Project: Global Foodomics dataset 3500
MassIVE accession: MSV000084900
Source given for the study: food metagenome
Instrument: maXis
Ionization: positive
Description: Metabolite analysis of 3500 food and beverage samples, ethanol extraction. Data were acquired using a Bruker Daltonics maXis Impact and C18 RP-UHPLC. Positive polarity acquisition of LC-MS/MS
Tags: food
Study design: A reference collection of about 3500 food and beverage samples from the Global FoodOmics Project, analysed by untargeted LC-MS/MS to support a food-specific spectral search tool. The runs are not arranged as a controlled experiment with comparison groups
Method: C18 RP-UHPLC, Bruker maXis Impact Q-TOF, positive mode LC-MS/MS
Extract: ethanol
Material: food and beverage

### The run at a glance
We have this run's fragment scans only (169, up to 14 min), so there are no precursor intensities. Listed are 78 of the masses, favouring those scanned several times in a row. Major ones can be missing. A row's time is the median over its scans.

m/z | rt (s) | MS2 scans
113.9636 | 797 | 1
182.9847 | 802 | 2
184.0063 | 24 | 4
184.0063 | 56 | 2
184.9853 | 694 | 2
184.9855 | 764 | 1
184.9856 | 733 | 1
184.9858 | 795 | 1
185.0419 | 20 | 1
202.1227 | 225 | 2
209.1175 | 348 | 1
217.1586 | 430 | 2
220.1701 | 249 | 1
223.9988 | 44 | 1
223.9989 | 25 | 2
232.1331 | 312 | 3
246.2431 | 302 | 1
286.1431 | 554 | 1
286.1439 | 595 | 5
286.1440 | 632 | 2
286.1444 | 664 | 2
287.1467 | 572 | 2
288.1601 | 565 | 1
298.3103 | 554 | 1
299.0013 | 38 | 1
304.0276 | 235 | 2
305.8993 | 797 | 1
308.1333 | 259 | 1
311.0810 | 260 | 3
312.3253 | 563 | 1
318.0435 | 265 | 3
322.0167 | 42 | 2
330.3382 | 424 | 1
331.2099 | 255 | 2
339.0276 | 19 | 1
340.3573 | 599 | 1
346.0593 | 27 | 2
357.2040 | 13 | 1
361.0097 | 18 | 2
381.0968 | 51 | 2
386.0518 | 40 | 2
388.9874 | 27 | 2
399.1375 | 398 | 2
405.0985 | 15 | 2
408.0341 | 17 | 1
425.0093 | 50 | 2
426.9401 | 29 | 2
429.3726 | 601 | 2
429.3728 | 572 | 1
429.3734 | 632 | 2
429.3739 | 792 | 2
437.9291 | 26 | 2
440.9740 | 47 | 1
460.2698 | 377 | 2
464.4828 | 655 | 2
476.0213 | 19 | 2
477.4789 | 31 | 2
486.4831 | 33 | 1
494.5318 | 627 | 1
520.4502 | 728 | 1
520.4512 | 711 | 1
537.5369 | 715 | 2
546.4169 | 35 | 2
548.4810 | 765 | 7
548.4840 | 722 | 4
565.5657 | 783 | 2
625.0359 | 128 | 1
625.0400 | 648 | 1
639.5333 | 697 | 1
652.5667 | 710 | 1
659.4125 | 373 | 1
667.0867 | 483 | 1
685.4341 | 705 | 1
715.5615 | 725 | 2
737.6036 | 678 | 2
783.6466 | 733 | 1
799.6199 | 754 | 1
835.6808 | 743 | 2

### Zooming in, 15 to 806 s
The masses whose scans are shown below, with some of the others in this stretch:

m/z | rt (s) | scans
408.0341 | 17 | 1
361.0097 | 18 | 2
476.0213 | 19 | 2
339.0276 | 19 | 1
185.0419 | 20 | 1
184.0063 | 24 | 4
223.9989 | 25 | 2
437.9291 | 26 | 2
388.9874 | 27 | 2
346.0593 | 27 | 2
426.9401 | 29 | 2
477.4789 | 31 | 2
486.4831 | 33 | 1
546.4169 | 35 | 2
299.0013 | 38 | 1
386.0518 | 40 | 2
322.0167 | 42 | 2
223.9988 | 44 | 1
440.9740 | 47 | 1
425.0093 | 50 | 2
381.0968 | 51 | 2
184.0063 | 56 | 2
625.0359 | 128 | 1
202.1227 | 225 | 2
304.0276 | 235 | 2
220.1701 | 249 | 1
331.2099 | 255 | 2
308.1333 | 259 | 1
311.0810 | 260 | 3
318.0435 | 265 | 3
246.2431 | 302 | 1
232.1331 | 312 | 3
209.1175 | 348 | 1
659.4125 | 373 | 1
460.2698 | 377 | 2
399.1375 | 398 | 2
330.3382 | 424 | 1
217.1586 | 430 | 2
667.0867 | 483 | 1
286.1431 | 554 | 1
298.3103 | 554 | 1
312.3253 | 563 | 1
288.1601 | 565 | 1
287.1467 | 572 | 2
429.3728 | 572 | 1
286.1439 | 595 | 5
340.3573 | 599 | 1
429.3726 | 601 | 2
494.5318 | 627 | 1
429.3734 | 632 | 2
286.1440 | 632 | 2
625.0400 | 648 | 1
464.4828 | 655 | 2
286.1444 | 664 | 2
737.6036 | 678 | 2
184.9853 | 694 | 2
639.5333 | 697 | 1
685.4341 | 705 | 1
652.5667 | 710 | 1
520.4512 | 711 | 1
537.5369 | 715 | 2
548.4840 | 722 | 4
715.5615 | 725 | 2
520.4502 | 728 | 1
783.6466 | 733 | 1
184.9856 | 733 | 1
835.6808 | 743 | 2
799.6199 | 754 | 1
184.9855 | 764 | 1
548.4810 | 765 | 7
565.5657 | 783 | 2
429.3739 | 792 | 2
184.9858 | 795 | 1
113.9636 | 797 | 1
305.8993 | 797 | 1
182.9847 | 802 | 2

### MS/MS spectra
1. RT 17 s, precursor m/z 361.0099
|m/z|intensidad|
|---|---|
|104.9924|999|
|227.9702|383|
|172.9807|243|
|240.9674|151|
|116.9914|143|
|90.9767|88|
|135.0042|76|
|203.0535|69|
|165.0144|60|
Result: Ranked ion formulas (unconfirmed): C8H14N2O10PS+ 0.17. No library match.

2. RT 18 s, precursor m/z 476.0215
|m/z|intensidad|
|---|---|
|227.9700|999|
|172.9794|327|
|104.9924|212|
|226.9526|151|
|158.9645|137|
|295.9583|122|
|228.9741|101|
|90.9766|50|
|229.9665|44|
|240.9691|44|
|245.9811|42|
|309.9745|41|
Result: Likely inorganic or metal-containing ion.

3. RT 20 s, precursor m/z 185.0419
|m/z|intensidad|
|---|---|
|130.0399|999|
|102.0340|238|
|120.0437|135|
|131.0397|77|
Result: The ion is C6H10NaO5+. This ion alone may not settle the call. Some main peaks are unassigned, so the spectrum may be mixed.

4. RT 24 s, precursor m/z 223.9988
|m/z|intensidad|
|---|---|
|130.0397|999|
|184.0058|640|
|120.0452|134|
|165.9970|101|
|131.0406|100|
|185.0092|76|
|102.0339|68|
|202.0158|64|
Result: Ranked ion formulas (unconfirmed): C7H7NNaO4S+ 0.10. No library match.

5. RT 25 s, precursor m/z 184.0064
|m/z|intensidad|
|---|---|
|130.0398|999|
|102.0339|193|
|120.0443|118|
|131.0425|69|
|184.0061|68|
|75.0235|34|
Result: The ion is C7H6NO3S+. Some main peaks are unassigned, so the spectrum may be mixed.

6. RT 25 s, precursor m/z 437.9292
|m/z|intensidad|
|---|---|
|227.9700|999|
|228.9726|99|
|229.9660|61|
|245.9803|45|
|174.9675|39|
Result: Likely inorganic or metal-containing ion.

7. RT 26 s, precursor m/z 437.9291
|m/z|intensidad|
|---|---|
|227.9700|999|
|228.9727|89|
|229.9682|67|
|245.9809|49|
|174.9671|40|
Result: Likely inorganic or metal-containing ion.

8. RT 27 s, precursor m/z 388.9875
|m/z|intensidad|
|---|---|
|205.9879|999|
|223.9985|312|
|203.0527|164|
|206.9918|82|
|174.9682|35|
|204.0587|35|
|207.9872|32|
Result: Best ion formula, uncertain: C14H10N2NaO6S2+.
Peak assignments:
- 205.9879 = C7H5NNaO3S+

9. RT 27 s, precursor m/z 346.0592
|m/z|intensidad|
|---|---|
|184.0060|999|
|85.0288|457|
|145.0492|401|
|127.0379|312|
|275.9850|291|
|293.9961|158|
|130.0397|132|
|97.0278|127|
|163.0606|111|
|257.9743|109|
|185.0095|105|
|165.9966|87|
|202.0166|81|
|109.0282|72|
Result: Ion C13H16NO8S+, likely [M+H]+ of C13H15NO8S; structure open.
Structure candidates for C13H15NO8S [M+H]+, most likely first:
- O=C1c2ccccc2S(=O)(=O)N1C1OC(CO)C(O)C(O)C1O: 15%
- O=S1(=O)N=C(OC2OC(CO)C(O)C(O)C2O)c2ccccc21 (in silico): 3%
- none of these: 82%
Peak assignments:
- 85.0288 = C4H5O2+
- 97.0278 = C5H5O2+
- 109.0282 = C6H5O2+
- 127.0379 = C6H7O3+
- 145.0492 = C6H9O4+
- 163.0606 = C6H11O5+
- 165.9966 = C7H4NO2S+
- 184.0060 = C7H6NO3S+
- 202.0166 = C7H8NO4S+

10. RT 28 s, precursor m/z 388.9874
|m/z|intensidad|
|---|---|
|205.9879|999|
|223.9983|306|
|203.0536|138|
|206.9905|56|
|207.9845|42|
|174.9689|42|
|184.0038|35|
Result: Best ion formula, uncertain: C14H10N2NaO6S2+.
Peak assignments:
- 174.9689 = C5H3O5S+
- 205.9879 = C7H5NNaO3S+

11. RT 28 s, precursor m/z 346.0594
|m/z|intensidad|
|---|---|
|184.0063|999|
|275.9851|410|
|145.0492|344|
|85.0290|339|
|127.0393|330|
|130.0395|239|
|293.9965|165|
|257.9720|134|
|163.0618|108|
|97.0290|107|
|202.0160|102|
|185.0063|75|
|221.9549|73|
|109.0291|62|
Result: Ion C13H16NO8S+, likely [M+H]+ of C13H15NO8S; structure open.
Structure candidates for C13H15NO8S [M+H]+, most likely first:
- O=C1c2ccccc2S(=O)(=O)N1C1OC(CO)C(O)C(O)C1O: 15%
- O=S1(=O)N=C(OC2OC(CO)C(O)C(O)C2O)c2ccccc21 (in silico): 3%
- none of these: 82%
Peak assignments:
- 85.0290 = C4H5O2+
- 97.0290 = C5H5O2+
- 109.0291 = C6H5O2+
- 127.0393 = C6H7O3+
- 145.0492 = C6H9O4+
- 163.0618 = C9H9NO2+•
- 184.0063 = C7H6NO3S+
- 202.0160 = C7H8NO4S+

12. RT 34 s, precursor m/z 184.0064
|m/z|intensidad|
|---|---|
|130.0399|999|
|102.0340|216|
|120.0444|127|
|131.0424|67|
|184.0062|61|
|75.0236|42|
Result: The ion is C7H6NO3S+. Some main peaks are unassigned, so the spectrum may be mixed.

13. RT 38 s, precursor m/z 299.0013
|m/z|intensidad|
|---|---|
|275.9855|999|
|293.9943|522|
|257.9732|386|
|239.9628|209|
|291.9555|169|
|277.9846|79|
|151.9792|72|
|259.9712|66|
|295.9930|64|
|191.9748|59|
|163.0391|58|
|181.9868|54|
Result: Likely inorganic or metal-containing ion.

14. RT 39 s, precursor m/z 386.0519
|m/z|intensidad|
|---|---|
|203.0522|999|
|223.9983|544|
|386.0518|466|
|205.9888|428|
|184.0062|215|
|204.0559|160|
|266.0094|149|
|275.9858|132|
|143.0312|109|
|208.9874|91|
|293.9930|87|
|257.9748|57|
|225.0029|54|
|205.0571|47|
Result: Losses from the precursor: C6H10O5 to 223.9983, C6H12O6 to 205.9888. Ranked ion formulas (unconfirmed): C16H12ClF3N3O3+ 0.49. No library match.

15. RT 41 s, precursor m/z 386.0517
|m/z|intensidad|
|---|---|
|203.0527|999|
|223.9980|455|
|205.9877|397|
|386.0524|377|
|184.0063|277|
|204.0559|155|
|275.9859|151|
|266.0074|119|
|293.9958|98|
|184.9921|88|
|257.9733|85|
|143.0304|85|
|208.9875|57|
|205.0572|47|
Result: Losses from the precursor: C6H10O5 to 223.9980, C6H12O6 to 205.9877. No formula scored well. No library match.

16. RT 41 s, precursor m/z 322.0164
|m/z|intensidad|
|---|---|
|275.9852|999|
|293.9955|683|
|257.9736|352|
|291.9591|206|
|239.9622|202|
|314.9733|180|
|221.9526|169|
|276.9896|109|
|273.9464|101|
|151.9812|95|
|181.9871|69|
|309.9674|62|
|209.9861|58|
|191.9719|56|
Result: Likely inorganic or metal-containing ion.

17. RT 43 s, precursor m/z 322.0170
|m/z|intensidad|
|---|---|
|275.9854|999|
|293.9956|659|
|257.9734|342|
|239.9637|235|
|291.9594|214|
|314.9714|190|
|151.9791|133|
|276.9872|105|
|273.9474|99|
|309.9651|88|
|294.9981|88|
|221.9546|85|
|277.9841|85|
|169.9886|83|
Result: Likely inorganic or metal-containing ion.

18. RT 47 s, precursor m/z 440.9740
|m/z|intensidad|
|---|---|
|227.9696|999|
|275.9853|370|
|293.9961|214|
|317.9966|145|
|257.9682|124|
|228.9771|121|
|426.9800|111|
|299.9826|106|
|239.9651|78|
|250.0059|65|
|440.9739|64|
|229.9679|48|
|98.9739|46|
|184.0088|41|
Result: Likely inorganic or metal-containing ion.

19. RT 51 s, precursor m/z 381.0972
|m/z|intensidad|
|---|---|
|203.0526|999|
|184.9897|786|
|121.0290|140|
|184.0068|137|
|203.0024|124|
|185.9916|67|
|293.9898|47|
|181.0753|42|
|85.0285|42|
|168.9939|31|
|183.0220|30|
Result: Ranked ion formulas (unconfirmed): C13H21N2O9S+ 0.08. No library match.

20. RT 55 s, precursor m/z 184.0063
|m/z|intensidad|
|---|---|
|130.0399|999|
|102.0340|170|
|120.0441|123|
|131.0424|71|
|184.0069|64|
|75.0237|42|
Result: The ion is C7H6NO3S+. Some main peaks are unassigned, so the spectrum may be mixed.

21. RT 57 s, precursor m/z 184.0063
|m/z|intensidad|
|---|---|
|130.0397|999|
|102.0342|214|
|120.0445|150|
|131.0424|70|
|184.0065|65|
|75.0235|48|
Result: The ion is C7H6NO3S+. Some main peaks are unassigned, so the spectrum may be mixed.

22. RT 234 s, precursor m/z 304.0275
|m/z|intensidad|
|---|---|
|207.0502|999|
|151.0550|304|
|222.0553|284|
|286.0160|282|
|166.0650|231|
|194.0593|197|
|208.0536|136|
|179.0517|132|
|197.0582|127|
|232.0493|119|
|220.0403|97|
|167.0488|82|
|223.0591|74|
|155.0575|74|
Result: Ion C14H10NO5S+, likely [M+H]+ of C14H9NO5S; structure open.

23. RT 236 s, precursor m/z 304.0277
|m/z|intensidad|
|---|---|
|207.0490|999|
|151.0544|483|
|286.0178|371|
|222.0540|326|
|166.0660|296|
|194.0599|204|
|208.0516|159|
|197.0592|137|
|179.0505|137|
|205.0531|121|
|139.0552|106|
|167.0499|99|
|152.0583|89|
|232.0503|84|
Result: Ion C14H10NO5S+, likely [M+H]+ of C14H9NO5S; structure open.
Peak assignments:
- 151.0544 = C12H7+
- 166.0660 = C12H8N+
- 167.0499 = C12H7O+
- 194.0599 = C13H8NO+
- 197.0592 = C13H9O2+
- 222.0540 = C14H8NO2+ (loss of H2O3S)
- 286.0178 = C14H8NO4S+ (loss of H2O)

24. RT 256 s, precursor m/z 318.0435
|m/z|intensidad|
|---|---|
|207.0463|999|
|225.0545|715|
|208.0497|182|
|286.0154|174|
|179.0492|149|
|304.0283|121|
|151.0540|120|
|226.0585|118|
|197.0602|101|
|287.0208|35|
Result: Ranked ion formulas (unconfirmed): C15H12NO5S+ 0.61. If right, neutral C15H11NO5S, [M+H]+. If C15H12NO5S+: assigned product ions: 304.0283 C14H10NO5S+, 286.0154 C14H8NO4S+, 225.0545 C14H9O3+, 197.0602 C13H9O2+, 179.0492 C13H7O+, 151.0540 C12H7+. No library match.

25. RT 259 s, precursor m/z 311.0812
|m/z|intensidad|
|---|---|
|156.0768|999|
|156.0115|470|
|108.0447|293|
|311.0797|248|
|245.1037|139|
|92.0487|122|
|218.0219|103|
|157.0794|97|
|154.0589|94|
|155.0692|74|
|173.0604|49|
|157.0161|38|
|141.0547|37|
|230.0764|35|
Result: Likely Sulfadimethoxine, COc1cc(NS(=O)(=O)c2ccc(N)cc2)nc(OC)n1 (C12H14N4O4S, [M+H]+).
Structure candidates for C12H14N4O4S [M+H]+, most likely first:
- Sulfadimethoxine, COc1cc(NS(=O)(=O)c2ccc(N)cc2)nc(OC)n1: 79%
- sulphamoprine, COc1cc(OC)nc(NS(=O)(=O)c2ccc(N)cc2)n1: 9%
- Sulfadoxine, COc1ncnc(NS(=O)(=O)c2ccc(N)cc2)c1OC: 5%
- none of these: 7%
Peak assignments:
- 92.0487 = C6H6N+ from *c1ccc(N)cc1
- 108.0447 = C6H6NO+
- 156.0115 = C6H6NO2S+ from *S(=O)(=O)c1ccc(N)cc1
- 156.0768 = C6H10N3O2+ from *Nc1cc(OC)nc(OC)n1
- 218.0219 = C6H8N3O4S+ from *S(=O)(=O)Nc1cc(OC)nc(OC)n1
- 245.1037 = C12H13N4O2+ (loss of H2O2S)
- 311.0797 = C12H15N4O4S+ (precursor)

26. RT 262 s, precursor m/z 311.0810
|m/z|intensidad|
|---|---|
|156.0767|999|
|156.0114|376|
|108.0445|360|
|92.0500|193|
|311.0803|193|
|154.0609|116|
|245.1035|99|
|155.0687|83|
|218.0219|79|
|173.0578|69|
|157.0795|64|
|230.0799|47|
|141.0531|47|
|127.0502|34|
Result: Likely Sulfadimethoxine, COc1cc(NS(=O)(=O)c2ccc(N)cc2)nc(OC)n1 (C12H14N4O4S, [M+H]+).
Structure candidates for C12H14N4O4S [M+H]+, most likely first:
- Sulfadimethoxine, COc1cc(NS(=O)(=O)c2ccc(N)cc2)nc(OC)n1: 79%
- sulphamoprine, COc1cc(OC)nc(NS(=O)(=O)c2ccc(N)cc2)n1: 9%
- Sulfadoxine, COc1ncnc(NS(=O)(=O)c2ccc(N)cc2)c1OC: 5%
- none of these: 7%
Peak assignments:
- 92.0500 = C6H6N+ from *c1ccc(N)cc1
- 108.0445 = C6H6NO+
- 154.0609 = C6H8N3O2+ from *Nc1cc(OC)nc(OC)n1
- 156.0114 = C6H6NO2S+ from *S(=O)(=O)c1ccc(N)cc1
- 156.0767 = C6H10N3O2+ from *Nc1cc(OC)nc(OC)n1
- 218.0219 = C6H8N3O4S+ from *S(=O)(=O)Nc1cc(OC)nc(OC)n1
- 245.1035 = C12H13N4O2+ (loss of H2O2S)
- 311.0803 = C12H15N4O4S+ (precursor)

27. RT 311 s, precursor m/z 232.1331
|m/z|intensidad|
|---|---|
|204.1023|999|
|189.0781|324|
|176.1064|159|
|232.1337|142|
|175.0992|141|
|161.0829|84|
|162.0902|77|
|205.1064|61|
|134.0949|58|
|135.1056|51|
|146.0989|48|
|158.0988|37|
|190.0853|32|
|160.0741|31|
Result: Ion C14H18NO2+, likely [M+H]+ of C14H17NO2; structure open.
Structure candidates for C14H17NO2 [M+H]+, most likely first:
- 6-ethoxy-2,2,4-trimethylquinolin-8-one, CCOC1=CC(=O)C2=NC(C)(C)C=C(C)C2=C1: 17%
- none of these: 83%
Peak assignments:
- 175.0992 = C11H13NO+•
- 176.1064 = C11H14NO+ (loss of C3H4O)
- 189.0781 = C11H11NO2+•
- 204.1023 = C12H14NO2+ (loss of C2H4)
- 232.1337 = C14H18NO2+ (precursor)

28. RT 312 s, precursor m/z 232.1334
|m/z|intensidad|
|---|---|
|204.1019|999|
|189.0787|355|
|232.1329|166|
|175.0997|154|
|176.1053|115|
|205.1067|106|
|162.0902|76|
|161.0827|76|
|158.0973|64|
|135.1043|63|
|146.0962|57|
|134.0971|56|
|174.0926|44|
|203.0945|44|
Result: Ion C14H18NO2+, likely [M+H]+ of C14H17NO2; structure open.
Structure candidates for C14H17NO2 [M+H]+, most likely first:
- 6-ethoxy-2,2,4-trimethylquinolin-8-one, CCOC1=CC(=O)C2=NC(C)(C)C=C(C)C2=C1: 17%
- none of these: 83%
Peak assignments:
- 134.0971 = C9H12N+ (loss of C5H6O2)
- 146.0962 = C10H12N+ (loss of C4H6O2)
- 158.0973 = C11H12N+ (loss of C3H6O2)
- 175.0997 = C11H13NO+•
- 189.0787 = C11H11NO2+•
- 204.1019 = C12H14NO2+ (loss of C2H4)
- 232.1329 = C14H18NO2+ (precursor)

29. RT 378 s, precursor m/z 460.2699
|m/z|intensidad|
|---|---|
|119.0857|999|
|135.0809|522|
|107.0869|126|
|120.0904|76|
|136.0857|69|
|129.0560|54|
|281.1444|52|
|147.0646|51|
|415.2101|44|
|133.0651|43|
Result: By mass alone: 135.0809 C9H11O+, 119.0857 C9H11+. No formula scored well. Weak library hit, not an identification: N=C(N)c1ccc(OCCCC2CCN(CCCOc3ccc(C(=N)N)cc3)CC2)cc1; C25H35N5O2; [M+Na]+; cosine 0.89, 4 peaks.

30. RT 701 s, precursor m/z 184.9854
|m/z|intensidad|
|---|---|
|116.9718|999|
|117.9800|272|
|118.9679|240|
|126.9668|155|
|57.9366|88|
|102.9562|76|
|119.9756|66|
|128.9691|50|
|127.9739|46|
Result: Likely inorganic or metal-containing ion.

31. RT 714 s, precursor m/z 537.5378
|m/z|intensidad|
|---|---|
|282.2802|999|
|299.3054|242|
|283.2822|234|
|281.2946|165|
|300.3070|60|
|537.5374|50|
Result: Tentatively N-[2-(hexadecanoylamino)ethyl]hexadecanamide, CCCCCCCCCCCCCCCC(=O)NCCNC(=O)CCCCCCCCCCCCCCC or a related isomer (C34H68N2O2, [M+H]+).
Peak assignments:
- 281.2946 = C18H37N2+
- 282.2802 = C18H36NO+
- 299.3054 = C18H39N2O+
- 537.5374 = C34H69N2O2+ (precursor)

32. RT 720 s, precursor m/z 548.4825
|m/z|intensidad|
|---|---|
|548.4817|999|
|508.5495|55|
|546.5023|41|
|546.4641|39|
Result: Best ion formula, uncertain: C36H63NNaO+. This ion alone may not settle the call.

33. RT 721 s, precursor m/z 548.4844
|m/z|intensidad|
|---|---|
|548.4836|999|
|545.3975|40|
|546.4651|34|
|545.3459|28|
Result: Best ion formula, uncertain: C36H63NNaO+. This ion alone may not settle the call.

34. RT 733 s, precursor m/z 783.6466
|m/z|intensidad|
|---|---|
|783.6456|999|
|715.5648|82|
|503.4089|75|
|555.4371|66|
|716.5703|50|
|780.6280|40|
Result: Best ion formula, uncertain: C48H88NaO6+.

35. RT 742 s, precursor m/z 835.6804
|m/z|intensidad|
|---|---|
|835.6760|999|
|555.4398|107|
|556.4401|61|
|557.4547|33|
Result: Ion C54H91O6+, likely [M+H]+ of C54H90O6; structure open.
Peak assignments:
- 555.4398 = C36H59O4+
- 557.4547 = C36H61O4+
- 835.6760 = C54H91O6+ (precursor)

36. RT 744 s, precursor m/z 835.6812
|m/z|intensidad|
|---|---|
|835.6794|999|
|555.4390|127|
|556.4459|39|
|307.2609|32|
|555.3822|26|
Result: Best ion formula, uncertain: C54H91O6+.
Peak assignments:
- 555.4390 = C36H59O4+
- 556.4459 = C36H60O4+•
- 835.6794 = C54H91O6+ (precursor)

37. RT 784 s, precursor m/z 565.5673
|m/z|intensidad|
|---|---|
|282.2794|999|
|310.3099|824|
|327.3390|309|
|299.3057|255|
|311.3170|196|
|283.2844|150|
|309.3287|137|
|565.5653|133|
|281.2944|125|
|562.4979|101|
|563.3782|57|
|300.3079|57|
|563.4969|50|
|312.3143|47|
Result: Tentatively N-[2-(hexadecanoylamino)ethyl]octadecanamide, CCCCCCCCCCCCCCCCCC(=O)NCCNC(=O)CCCCCCCCCCCCCCC or a related isomer (C36H72N2O2, [M+H]+). Class: Fatty Acyls.
Peak assignments:
- 281.2944 = C18H37N2+
- 282.2794 = C18H36NO+
- 299.3057 = C18H39N2O+
- 310.3099 = C20H40NO+
- 565.5653 = C36H73N2O2+ (precursor)

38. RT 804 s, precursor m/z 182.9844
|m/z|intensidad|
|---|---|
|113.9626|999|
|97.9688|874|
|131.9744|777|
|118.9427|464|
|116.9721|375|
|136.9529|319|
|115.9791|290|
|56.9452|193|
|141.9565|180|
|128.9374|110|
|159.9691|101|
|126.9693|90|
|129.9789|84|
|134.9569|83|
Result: Likely inorganic or metal-containing ion.

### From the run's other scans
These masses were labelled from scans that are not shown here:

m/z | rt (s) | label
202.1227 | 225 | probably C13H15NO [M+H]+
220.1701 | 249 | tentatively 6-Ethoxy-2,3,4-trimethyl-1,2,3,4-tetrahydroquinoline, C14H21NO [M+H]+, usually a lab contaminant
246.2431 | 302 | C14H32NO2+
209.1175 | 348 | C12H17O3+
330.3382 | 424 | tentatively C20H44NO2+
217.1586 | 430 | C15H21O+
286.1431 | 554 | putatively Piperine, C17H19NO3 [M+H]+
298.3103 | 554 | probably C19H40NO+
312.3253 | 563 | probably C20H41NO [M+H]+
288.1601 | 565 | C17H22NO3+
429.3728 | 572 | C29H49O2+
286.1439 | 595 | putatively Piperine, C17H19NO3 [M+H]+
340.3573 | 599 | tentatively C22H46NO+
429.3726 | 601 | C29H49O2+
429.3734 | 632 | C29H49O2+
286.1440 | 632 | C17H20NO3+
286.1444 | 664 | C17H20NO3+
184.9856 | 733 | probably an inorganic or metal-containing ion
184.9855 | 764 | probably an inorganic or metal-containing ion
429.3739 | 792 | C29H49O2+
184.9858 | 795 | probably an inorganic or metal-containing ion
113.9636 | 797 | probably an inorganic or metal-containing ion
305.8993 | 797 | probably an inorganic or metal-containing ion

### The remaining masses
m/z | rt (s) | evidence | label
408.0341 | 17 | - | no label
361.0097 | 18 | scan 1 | no label
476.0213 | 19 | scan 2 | probably an inorganic or metal-containing ion
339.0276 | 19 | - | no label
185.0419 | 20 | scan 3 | probably C6H10NaO5+ (the spectrum may be mixed)
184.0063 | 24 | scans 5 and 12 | probably C7H6NO3S+ (the spectrum may be mixed)
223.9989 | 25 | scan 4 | no label
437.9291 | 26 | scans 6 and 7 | probably an inorganic or metal-containing ion
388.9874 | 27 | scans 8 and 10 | tentatively C14H10N2NaO6S2+
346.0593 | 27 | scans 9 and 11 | probably C13H15NO8S [M+H]+
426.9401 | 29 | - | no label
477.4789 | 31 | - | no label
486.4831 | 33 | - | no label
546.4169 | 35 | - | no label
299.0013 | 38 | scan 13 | probably an inorganic or metal-containing ion
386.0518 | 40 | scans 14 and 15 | no label
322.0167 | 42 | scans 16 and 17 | probably an inorganic or metal-containing ion
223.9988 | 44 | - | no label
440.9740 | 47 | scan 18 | probably an inorganic or metal-containing ion
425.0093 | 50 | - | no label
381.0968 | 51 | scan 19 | no label
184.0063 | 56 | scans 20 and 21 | probably C7H6NO3S+ (the spectrum may be mixed)
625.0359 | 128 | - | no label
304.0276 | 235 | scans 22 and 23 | probably C14H9NO5S [M+H]+
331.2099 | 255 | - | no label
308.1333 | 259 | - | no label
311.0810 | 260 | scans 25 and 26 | likely Sulfadimethoxine, C12H14N4O4S [M+H]+, often an added standard
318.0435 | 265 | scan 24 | no label
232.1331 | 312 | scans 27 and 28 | probably C14H17NO2 [M+H]+
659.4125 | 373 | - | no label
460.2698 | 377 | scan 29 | no label
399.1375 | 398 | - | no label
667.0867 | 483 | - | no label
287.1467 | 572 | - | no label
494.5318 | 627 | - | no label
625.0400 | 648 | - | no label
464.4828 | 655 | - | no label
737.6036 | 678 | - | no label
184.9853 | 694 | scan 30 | probably an inorganic or metal-containing ion
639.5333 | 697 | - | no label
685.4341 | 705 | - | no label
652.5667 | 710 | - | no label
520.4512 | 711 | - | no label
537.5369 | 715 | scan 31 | tentatively N-[2-(hexadecanoylamino)ethyl]hexadecanamide or an isomer, C34H68N2O2 [M+H]+, usually a lab contaminant
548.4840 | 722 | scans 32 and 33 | tentatively C36H63NNaO+
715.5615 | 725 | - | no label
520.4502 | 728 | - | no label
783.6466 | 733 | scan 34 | tentatively C48H88NaO6+
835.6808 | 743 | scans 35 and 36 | probably C54H90O6 [M+H]+
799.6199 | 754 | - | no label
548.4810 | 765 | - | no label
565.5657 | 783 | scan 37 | tentatively N-[2-(hexadecanoylamino)ethyl]octadecanamide or an isomer, C36H72N2O2 [M+H]+, usually a lab contaminant
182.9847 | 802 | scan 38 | probably an inorganic or metal-containing ion